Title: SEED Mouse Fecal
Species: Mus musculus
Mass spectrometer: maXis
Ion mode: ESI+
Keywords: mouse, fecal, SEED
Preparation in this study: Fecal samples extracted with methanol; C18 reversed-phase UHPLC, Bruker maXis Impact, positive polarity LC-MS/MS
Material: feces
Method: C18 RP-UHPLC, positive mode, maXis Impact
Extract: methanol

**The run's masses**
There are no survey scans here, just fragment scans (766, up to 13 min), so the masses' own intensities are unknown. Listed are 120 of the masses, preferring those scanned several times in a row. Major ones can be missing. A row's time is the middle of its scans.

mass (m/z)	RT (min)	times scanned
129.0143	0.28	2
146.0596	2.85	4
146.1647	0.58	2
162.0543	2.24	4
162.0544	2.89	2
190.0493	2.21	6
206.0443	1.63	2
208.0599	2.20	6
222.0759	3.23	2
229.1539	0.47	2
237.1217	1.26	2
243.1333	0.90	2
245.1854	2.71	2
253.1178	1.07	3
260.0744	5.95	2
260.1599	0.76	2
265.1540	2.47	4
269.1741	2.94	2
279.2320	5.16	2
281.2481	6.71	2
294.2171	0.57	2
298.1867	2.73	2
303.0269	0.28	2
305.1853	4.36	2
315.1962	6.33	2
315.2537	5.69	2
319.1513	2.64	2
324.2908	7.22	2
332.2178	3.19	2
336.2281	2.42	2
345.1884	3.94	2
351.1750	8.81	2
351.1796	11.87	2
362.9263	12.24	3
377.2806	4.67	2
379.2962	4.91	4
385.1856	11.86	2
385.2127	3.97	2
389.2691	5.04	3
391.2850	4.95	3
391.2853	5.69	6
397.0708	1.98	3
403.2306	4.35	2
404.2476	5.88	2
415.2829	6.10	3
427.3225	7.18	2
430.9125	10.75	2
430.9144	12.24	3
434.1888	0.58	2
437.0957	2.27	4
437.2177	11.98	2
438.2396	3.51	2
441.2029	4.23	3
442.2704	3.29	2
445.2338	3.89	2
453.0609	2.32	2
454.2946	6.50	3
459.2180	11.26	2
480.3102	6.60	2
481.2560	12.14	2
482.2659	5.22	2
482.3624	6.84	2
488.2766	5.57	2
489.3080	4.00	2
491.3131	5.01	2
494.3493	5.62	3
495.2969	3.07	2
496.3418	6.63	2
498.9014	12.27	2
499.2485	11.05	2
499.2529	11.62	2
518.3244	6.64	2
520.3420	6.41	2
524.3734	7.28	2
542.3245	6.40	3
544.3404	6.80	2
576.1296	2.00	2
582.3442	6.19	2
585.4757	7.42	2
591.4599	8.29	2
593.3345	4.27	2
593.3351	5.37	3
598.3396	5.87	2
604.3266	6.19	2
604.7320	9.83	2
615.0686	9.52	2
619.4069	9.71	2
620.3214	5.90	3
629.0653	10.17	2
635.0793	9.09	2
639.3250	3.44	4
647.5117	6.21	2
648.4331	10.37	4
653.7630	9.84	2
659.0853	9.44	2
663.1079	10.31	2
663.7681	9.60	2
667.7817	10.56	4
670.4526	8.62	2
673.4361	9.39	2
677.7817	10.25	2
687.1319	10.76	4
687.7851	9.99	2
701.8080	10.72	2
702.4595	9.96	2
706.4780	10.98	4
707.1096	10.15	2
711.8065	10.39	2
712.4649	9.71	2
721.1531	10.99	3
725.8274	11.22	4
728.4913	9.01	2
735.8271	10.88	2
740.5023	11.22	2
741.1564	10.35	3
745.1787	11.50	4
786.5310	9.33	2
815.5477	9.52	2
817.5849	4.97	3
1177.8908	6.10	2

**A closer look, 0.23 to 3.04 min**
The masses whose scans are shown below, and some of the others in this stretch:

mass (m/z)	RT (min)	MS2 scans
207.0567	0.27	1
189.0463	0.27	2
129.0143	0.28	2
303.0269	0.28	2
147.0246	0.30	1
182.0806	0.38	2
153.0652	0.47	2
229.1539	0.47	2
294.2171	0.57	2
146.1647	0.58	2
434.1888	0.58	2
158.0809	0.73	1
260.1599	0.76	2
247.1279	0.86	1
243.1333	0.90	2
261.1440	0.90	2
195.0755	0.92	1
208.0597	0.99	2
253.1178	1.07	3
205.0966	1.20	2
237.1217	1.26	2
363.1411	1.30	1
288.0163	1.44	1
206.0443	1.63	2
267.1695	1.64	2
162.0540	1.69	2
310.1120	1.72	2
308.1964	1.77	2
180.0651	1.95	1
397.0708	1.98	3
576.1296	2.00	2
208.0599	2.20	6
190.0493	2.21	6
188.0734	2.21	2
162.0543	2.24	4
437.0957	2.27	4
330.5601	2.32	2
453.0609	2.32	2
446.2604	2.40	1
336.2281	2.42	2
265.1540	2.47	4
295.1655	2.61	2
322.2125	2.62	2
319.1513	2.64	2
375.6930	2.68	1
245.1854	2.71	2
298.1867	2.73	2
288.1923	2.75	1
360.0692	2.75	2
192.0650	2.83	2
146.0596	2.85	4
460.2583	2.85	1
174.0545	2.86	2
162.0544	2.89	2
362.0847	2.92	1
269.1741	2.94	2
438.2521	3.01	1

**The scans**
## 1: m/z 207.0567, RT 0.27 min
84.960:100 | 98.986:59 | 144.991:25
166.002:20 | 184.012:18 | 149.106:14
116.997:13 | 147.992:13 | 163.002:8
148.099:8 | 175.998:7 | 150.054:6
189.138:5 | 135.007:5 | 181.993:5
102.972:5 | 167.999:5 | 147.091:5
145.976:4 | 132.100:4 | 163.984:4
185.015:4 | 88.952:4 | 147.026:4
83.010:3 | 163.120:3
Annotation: Reads as calcium adduct ion (CaC9H13NO2+). Estimated probability 0.69.

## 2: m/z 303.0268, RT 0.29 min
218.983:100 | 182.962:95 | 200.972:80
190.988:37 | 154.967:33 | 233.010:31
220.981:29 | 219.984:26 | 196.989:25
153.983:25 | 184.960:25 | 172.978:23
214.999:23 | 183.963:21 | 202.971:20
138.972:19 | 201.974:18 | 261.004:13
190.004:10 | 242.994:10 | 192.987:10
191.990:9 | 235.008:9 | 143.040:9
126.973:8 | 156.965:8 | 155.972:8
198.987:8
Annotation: Reads as inorganic or metal-containing ion. Estimated probability 0.80.

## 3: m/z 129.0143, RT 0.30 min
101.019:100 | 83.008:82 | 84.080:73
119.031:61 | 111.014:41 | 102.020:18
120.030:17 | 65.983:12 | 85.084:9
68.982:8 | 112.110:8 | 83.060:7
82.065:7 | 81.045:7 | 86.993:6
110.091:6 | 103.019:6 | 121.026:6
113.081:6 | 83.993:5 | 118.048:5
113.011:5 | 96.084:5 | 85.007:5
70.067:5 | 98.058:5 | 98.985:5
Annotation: Reads as magnesium adduct ion (MgC2H5N2O3+). Estimated probability 0.72.

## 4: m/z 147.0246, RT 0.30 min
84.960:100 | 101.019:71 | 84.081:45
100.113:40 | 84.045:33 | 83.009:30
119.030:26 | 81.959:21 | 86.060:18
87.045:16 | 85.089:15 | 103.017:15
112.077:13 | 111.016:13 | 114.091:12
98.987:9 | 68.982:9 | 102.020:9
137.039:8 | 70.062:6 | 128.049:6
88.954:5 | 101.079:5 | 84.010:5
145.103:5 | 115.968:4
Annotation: Losses from the precursor: CO to 119.030, CH2O2 to 101.019, CH2O2 + H2O to 83.009. By mass alone: 87.045 C4H7O2+, 84.045 C4H6NO+.

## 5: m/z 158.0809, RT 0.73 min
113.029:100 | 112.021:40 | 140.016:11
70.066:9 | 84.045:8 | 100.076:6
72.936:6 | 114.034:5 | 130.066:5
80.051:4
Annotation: By mass alone: 84.045 C4H6NO+, 70.066 C4H8N+.

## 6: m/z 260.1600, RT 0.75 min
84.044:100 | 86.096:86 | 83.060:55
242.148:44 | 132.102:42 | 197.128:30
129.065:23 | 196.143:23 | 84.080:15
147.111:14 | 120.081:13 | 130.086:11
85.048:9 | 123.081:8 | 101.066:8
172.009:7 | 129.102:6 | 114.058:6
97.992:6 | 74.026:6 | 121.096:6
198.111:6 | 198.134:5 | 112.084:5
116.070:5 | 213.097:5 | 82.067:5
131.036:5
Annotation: [M+H]+ of C11H21N3O4; a weak lead is Gln-Leu, CC(C)CC(NC(=O)C(N)CCC(N)=O)C(=O)O or something close to it. Estimated probability 0.52. Likely class: Carboxylic acids and derivatives.
Peaks:
242.148 = C11H20N3O3+ (H2O lost)
197.128 = C10H17N2O2+ (CH5NO2 lost)
196.143 = C10H18N3O+ (CH2O2 + H2O lost)
132.102 = C6H14NO2+
130.086 = C6H12NO2+
129.102 = C6H13N2O+
129.065 = C5H9N2O2+
123.081 = C8H11O+
121.096 = C4H13N2O2+
120.081 = C8H10N+
116.070 = C5H10NO2+
86.096 = C5H12N+
84.080 = C5H10N+
84.044 = C4H6NO+
83.060 = C4H7N2+

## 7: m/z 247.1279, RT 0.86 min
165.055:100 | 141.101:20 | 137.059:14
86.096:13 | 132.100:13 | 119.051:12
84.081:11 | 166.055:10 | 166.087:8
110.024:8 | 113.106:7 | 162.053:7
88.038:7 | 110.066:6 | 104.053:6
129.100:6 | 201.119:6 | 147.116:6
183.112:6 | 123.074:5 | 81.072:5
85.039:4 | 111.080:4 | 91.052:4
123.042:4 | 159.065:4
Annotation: Tentative composition C10H19N2O5+. This scan alone may not settle the call. Estimated probability 0.69.
Peaks:
183.112 = C9H15N2O2+ (CH2O2 + H2O lost)
166.087 = C9H12NO2+
165.055 = C9H9O3+
159.065 = C7H11O4+ (C3H8N2O lost)
137.059 = C8H9O2+
113.106 = C6H13N2+
111.080 = C7H11O+
110.024 = C5H4NO2+
88.038 = C3H6NO2+
86.096 = C5H12N+
85.039 = C3H5N2O+
84.081 = C5H10N+
Structure candidates for C10H18N2O5 [M+H]+, most likely first:
aspartylleucine, CC(C)CC(NC(=O)C(N)CC(=O)O)C(=O)O: 14%
Asp-Ile, CCC(C)C(NC(=O)C(N)CC(=O)O)C(=O)O: 5%
2-[(2-amino-3-carboxypropanoyl)amino]hexanoic acid, CCCCC(NC(=O)C(N)CC(=O)O)C(=O)O: 3%
Leu-Asp, CC(C)CC(N)C(=O)NC(CC(=O)O)C(=O)O: 3%
none of these: 75%

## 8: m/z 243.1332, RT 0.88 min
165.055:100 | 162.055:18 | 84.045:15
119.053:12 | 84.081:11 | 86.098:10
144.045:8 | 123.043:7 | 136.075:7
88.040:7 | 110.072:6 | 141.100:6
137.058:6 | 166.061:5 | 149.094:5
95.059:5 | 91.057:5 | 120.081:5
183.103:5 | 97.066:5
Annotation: Tentative composition C11H19N2O4+. Estimated probability 0.74.
Peaks:
165.055 = C9H9O3+
162.055 = C9H8NO2+
144.045 = C9H6NO+
137.058 = C8H9O2+
136.075 = C8H10NO+
123.043 = C7H7O2+
120.081 = C8H10N+
97.066 = C6H9O+
95.059 = C5H7N2+
88.040 = C3H6NO2+
84.081 = C5H10N+
84.045 = C4H6NO+

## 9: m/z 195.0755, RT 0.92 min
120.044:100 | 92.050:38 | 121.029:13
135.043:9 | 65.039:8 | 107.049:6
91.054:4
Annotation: [M+H]+ of C9H10N2O3, probably 4-Aminohippuric acid, Nc1ccc(C(=O)NCC(=O)O)cc1. Estimated probability 0.82. Likely class: Benzene and substituted derivatives.
Peaks:
135.043 = C8H7O2+ (CH4N2O lost)
121.029 = C7H5O2+ (C2H6N2O lost)
120.044 = C7H6NO+ (piece *C(=O)c1ccc(N)cc1)
107.049 = C7H7O+ (C2H4N2O2 lost)
92.050 = C6H6N+ (piece *c1ccc(N)cc1)
91.054 = C7H7+
65.039 = C5H5+
Structure candidates for C9H10N2O3 [M+H]+, most likely first:
4-Aminohippuric acid, Nc1ccc(C(=O)NCC(=O)O)cc1: 82%
none of these: 18%

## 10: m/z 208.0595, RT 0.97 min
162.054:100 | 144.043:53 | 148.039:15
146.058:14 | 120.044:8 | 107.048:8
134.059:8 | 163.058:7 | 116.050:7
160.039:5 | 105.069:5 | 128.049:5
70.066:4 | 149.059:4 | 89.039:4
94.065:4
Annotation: C10H10NO4+; most likely C10H9NO4 as [M+H]+. No structure assigned.

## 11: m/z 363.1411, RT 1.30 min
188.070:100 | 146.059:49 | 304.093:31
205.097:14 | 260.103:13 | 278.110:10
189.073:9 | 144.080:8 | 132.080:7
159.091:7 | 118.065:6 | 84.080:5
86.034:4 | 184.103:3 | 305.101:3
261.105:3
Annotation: By mass alone: 159.091 C10H11N2+, 144.080 C10H10N+, 118.065 C8H8N+. Ranked ion formulas (unconfirmed): C15H19N6O5+, score 0.11.

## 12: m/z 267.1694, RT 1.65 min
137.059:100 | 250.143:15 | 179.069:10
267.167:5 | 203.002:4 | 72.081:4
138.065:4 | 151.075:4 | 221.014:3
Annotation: [M+H]+ of C14H22N2O3, probably COc1cc(CCC(=O)NCCCCN)ccc1O. Estimated probability 0.73. Likely class: Phenols.
Peaks:
267.167 = precursor
250.143 = C14H20NO3+ (NH3 lost)
137.059 = C8H9O2+ (piece *Cc1ccc(O)c(OC)c1)
72.081 = C4H10N+ (piece *CCCCN)
Structure candidates for C14H22N2O3 [M+H]+, most likely first:
COc1cc(CCC(=O)NCCCCN)ccc1O: 73%
none of these: 27%

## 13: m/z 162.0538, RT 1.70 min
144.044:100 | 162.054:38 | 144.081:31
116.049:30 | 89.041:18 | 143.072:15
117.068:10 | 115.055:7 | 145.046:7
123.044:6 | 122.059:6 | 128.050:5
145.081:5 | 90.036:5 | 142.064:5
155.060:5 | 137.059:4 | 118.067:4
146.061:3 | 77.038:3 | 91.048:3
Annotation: C9H8NO2+; most likely C9H7NO2 as [M+H]+. No structure assigned. This scan alone may not settle the call. Estimated probability 0.91.
Peaks:
162.054 = precursor
144.044 = C9H6NO+ (H2O lost)
123.044 = C7H7O2+ (C2HN lost)
116.049 = C8H6N+ (CH2O2 lost)
Structure candidates for C9H7NO2 [M+H]+, most likely first:
2,8-Quinolinediol, O=c1ccc2cccc(O)c2[nH]1: 7%
quinoline-2,6-diol, Oc1ccc2nc(O)ccc2c1: 7%
2,4-Quinolinediol, Oc1cc(O)c2ccccc2n1: 5%
1,5-isoquinolinediol, O=c1[nH]ccc2c(O)cccc12: 5%
7-hydroxy-1H-quinolin-2-one, O=c1ccc2ccc(O)cc2[nH]1: 3%
none of these: 73%

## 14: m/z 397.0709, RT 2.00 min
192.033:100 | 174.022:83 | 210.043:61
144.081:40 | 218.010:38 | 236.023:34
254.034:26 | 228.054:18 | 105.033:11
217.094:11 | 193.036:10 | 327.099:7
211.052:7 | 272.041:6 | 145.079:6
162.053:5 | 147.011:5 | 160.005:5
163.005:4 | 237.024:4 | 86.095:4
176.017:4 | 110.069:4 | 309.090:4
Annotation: By mass alone: 144.081 C10H10N+. Ranked ion formulas (unconfirmed): C16H17N2O8S+, score 0.39.

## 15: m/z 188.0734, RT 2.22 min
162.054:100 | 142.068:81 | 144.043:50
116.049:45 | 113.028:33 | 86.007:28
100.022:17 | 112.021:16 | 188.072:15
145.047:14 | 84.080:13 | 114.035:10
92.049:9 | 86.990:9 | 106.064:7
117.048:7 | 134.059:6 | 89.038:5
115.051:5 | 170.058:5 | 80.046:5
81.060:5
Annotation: C8H14NO2S+; most likely C8H13NO2S as [M+H]+. No structure assigned. Estimated probability 0.85.
Peaks:
188.072 = precursor
142.068 = C7H12NS+ (CH2O2 lost)
134.059 = C8H8NO+
116.049 = C8H6N+
112.021 = C5H6NS+ (C3H8O2 lost)
106.064 = C7H8N+
100.022 = C4H6NS+ (C4H8O2 lost)
92.049 = C6H6N+
89.038 = C7H5+
86.990 = C3H3OS+
86.007 = C3H4NS+
84.080 = C5H10N+
Structure candidates for C8H13NO2S [M+H]+, most likely first:
2-butan-2-yl-4,5-dihydro-1,3-thiazole-4-carboxylic acid, CCC(C)C1=NC(C(=O)O)CS1: 45%
CCCCC1=NC(C(=O)O)CS1 (in silico): 5%
CCC1(C)C=NC(C(=O)O)CS1 (in silico): 3%
none of these: 47%

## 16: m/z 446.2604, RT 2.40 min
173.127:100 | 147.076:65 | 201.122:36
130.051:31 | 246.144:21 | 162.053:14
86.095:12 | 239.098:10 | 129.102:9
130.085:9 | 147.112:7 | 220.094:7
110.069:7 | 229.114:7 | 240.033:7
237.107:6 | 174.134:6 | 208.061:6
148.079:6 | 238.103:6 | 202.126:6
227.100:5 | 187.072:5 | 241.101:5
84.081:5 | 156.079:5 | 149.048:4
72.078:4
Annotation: C19H36N5O7+; most likely C19H35N5O7 as [M+H]+. No structure assigned. This scan alone may not settle the call. Estimated probability 0.86.
Peaks:
246.144 = C10H20N3O4+
239.098 = C6H15N4O6+
238.103 = C7H16N3O6+
229.114 = C5H17N4O6+
201.122 = C9H17N2O3+
187.072 = C7H11N2O4+
174.134 = C6H16N5O+
147.112 = C6H15N2O2+
147.076 = C5H11N2O3+
130.051 = C5H8NO3+
129.102 = C6H13N2O+
84.081 = C5H10N+

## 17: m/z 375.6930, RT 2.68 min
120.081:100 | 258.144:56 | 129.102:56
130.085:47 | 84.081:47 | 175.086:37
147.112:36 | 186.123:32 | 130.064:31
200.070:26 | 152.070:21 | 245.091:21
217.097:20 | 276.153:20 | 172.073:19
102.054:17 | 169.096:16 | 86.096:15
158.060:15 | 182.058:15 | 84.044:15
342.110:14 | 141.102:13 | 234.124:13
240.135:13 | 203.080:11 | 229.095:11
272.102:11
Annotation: By mass alone: 147.112 C6H15N2O2+, 120.081 C8H10N+, 102.054 C4H8NO2+, 86.096 C5H12N+, 84.081 C5H10N+, 84.044 C4H6NO+.

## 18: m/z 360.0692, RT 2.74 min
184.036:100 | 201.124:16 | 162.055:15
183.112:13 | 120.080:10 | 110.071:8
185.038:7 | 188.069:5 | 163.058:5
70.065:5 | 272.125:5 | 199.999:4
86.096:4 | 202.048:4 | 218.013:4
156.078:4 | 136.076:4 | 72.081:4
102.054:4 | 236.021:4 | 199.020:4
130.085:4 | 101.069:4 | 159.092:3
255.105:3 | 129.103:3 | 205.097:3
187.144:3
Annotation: C15H15NNaO8+; most likely C15H15NO8 as [M+Na]+. No structure assigned. Another ion of the same compound would help confirm this. Estimated probability 0.72.
Peaks:
202.048 = C9H9NNaO3+
184.036 = C9H7NNaO2+
162.055 = C9H8NO2+
120.080 = C8H10N+
70.065 = C4H8N+

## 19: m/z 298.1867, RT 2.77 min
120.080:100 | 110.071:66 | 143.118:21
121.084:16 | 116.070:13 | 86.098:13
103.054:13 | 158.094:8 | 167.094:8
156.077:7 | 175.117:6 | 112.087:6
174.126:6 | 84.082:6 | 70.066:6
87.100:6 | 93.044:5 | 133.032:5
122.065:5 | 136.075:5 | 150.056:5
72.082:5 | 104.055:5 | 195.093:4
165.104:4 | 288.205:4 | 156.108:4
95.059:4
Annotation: By mass alone: 93.044 C5H5N2+, 84.082 C5H10N+, 70.066 C4H8N+.

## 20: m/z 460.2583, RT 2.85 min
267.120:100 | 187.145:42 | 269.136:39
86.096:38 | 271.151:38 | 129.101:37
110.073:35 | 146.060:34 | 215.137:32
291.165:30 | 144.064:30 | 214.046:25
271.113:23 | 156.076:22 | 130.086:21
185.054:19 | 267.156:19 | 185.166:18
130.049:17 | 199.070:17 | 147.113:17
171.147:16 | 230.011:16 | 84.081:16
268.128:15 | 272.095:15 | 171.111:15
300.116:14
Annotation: By mass alone: 130.049 C5H8NO3+, 86.096 C5H12N+, 84.081 C5H10N+.

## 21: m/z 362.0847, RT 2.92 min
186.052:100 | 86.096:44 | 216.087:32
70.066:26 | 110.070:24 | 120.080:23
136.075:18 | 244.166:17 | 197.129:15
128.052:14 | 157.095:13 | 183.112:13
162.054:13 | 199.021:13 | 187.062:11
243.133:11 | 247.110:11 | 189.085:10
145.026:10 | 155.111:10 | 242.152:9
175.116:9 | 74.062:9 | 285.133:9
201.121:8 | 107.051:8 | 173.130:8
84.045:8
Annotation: C15H17NNaO8+; most likely C15H17NO8 as [M+Na]+. No structure assigned. Another ion of the same compound would help confirm this. Estimated probability 0.76.
Peaks:
216.087 = C9H14NO5+
199.021 = C6H8NaO6+
187.062 = C11H9NO2+•
186.052 = C9H9NNaO2+
162.054 = C9H8NO2+
145.026 = C7H6NaO2+
136.075 = C8H10NO+
120.080 = C8H10N+
86.096 = C5H12N+
84.045 = C4H6NO+
70.066 = C4H8N+

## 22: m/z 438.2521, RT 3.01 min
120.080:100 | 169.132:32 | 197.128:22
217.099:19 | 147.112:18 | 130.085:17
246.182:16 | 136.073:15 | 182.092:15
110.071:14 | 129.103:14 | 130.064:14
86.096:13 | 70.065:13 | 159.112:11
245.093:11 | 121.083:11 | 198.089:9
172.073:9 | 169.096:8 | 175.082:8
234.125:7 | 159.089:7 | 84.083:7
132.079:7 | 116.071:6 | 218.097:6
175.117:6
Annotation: By mass alone: 147.112 C6H15N2O2+, 129.103 C6H13N2O+, 116.071 C5H10NO2+, 86.096 C5H12N+, 70.065 C4H8N+.

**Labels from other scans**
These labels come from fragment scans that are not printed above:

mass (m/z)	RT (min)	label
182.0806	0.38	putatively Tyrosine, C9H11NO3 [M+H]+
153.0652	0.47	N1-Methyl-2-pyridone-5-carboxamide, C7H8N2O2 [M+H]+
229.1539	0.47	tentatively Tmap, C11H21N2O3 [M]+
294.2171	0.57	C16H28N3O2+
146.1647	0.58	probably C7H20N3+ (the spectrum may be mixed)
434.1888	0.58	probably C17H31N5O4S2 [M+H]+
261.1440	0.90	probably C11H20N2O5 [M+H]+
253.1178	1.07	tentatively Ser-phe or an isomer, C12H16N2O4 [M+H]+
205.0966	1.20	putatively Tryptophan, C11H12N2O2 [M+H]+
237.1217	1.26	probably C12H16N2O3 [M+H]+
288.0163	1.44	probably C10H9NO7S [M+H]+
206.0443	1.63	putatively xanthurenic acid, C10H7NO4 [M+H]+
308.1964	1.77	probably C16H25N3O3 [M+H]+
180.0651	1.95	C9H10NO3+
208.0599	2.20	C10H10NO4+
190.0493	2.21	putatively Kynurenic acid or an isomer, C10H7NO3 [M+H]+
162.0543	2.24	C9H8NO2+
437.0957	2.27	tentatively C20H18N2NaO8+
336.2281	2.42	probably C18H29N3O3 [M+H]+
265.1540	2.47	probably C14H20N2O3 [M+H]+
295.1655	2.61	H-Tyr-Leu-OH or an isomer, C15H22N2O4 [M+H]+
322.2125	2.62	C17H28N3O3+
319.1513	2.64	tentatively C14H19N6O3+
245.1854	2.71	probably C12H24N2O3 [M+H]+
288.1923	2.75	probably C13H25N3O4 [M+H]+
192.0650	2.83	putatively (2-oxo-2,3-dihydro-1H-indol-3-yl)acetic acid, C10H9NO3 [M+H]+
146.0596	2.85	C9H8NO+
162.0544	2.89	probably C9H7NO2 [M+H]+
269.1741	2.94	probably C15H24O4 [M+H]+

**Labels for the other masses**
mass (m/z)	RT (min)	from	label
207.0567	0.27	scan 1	probably a calcium adduct ion
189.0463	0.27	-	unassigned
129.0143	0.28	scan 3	probably a magnesium adduct ion
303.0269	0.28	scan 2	probably an inorganic or metal-containing ion
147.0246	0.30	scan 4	unassigned
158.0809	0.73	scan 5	unassigned
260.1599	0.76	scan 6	tentatively Gln-Leu or an isomer, C11H21N3O4 [M+H]+
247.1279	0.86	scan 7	tentatively C10H19N2O5+
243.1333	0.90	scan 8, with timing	probably [M+H-H2O]+ of the molecule that gives 261.1440 (C11H20N2O5)
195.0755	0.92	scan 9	likely 4-Aminohippuric acid, C9H10N2O3 [M+H]+
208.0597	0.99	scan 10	probably C10H9NO4 [M+H]+
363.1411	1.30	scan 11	unassigned
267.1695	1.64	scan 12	likely COc1cc(CCC(=O)NCCCCN)ccc1O, C14H22N2O3 [M+H]+
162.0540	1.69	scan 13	probably C9H7NO2 [M+H]+
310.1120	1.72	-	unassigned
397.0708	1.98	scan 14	unassigned
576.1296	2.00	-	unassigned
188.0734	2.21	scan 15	probably C8H13NO2S [M+H]+
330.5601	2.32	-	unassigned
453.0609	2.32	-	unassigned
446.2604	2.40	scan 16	probably C19H35N5O7 [M+H]+
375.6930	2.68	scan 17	unassigned
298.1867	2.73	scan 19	unassigned
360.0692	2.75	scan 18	probably C15H15NO8 [M+Na]+
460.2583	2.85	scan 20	unassigned
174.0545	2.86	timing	probably [M+H-H2O]+ of the molecule that gives 192.0650 (putatively (2-oxo-2,3-dihydro-1H-indol-3-yl)acetic acid)
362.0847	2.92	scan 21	probably C15H17NO8 [M+Na]+
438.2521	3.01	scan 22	unassigned

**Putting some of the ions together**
- At 0.90 min, 2 masses probably come from one molecule, C11H20N2O5: 261.1440 [M+H]+ and 243.1333 [M+H-H2O]+.
- At 2.83 min, 2 masses probably come from one molecule, putatively (2-oxo-2,3-dihydro-1H-indol-3-yl)acetic acid (C10H9NO3): 192.0650 [M+H]+ and 174.0545 [M+H-H2O]+.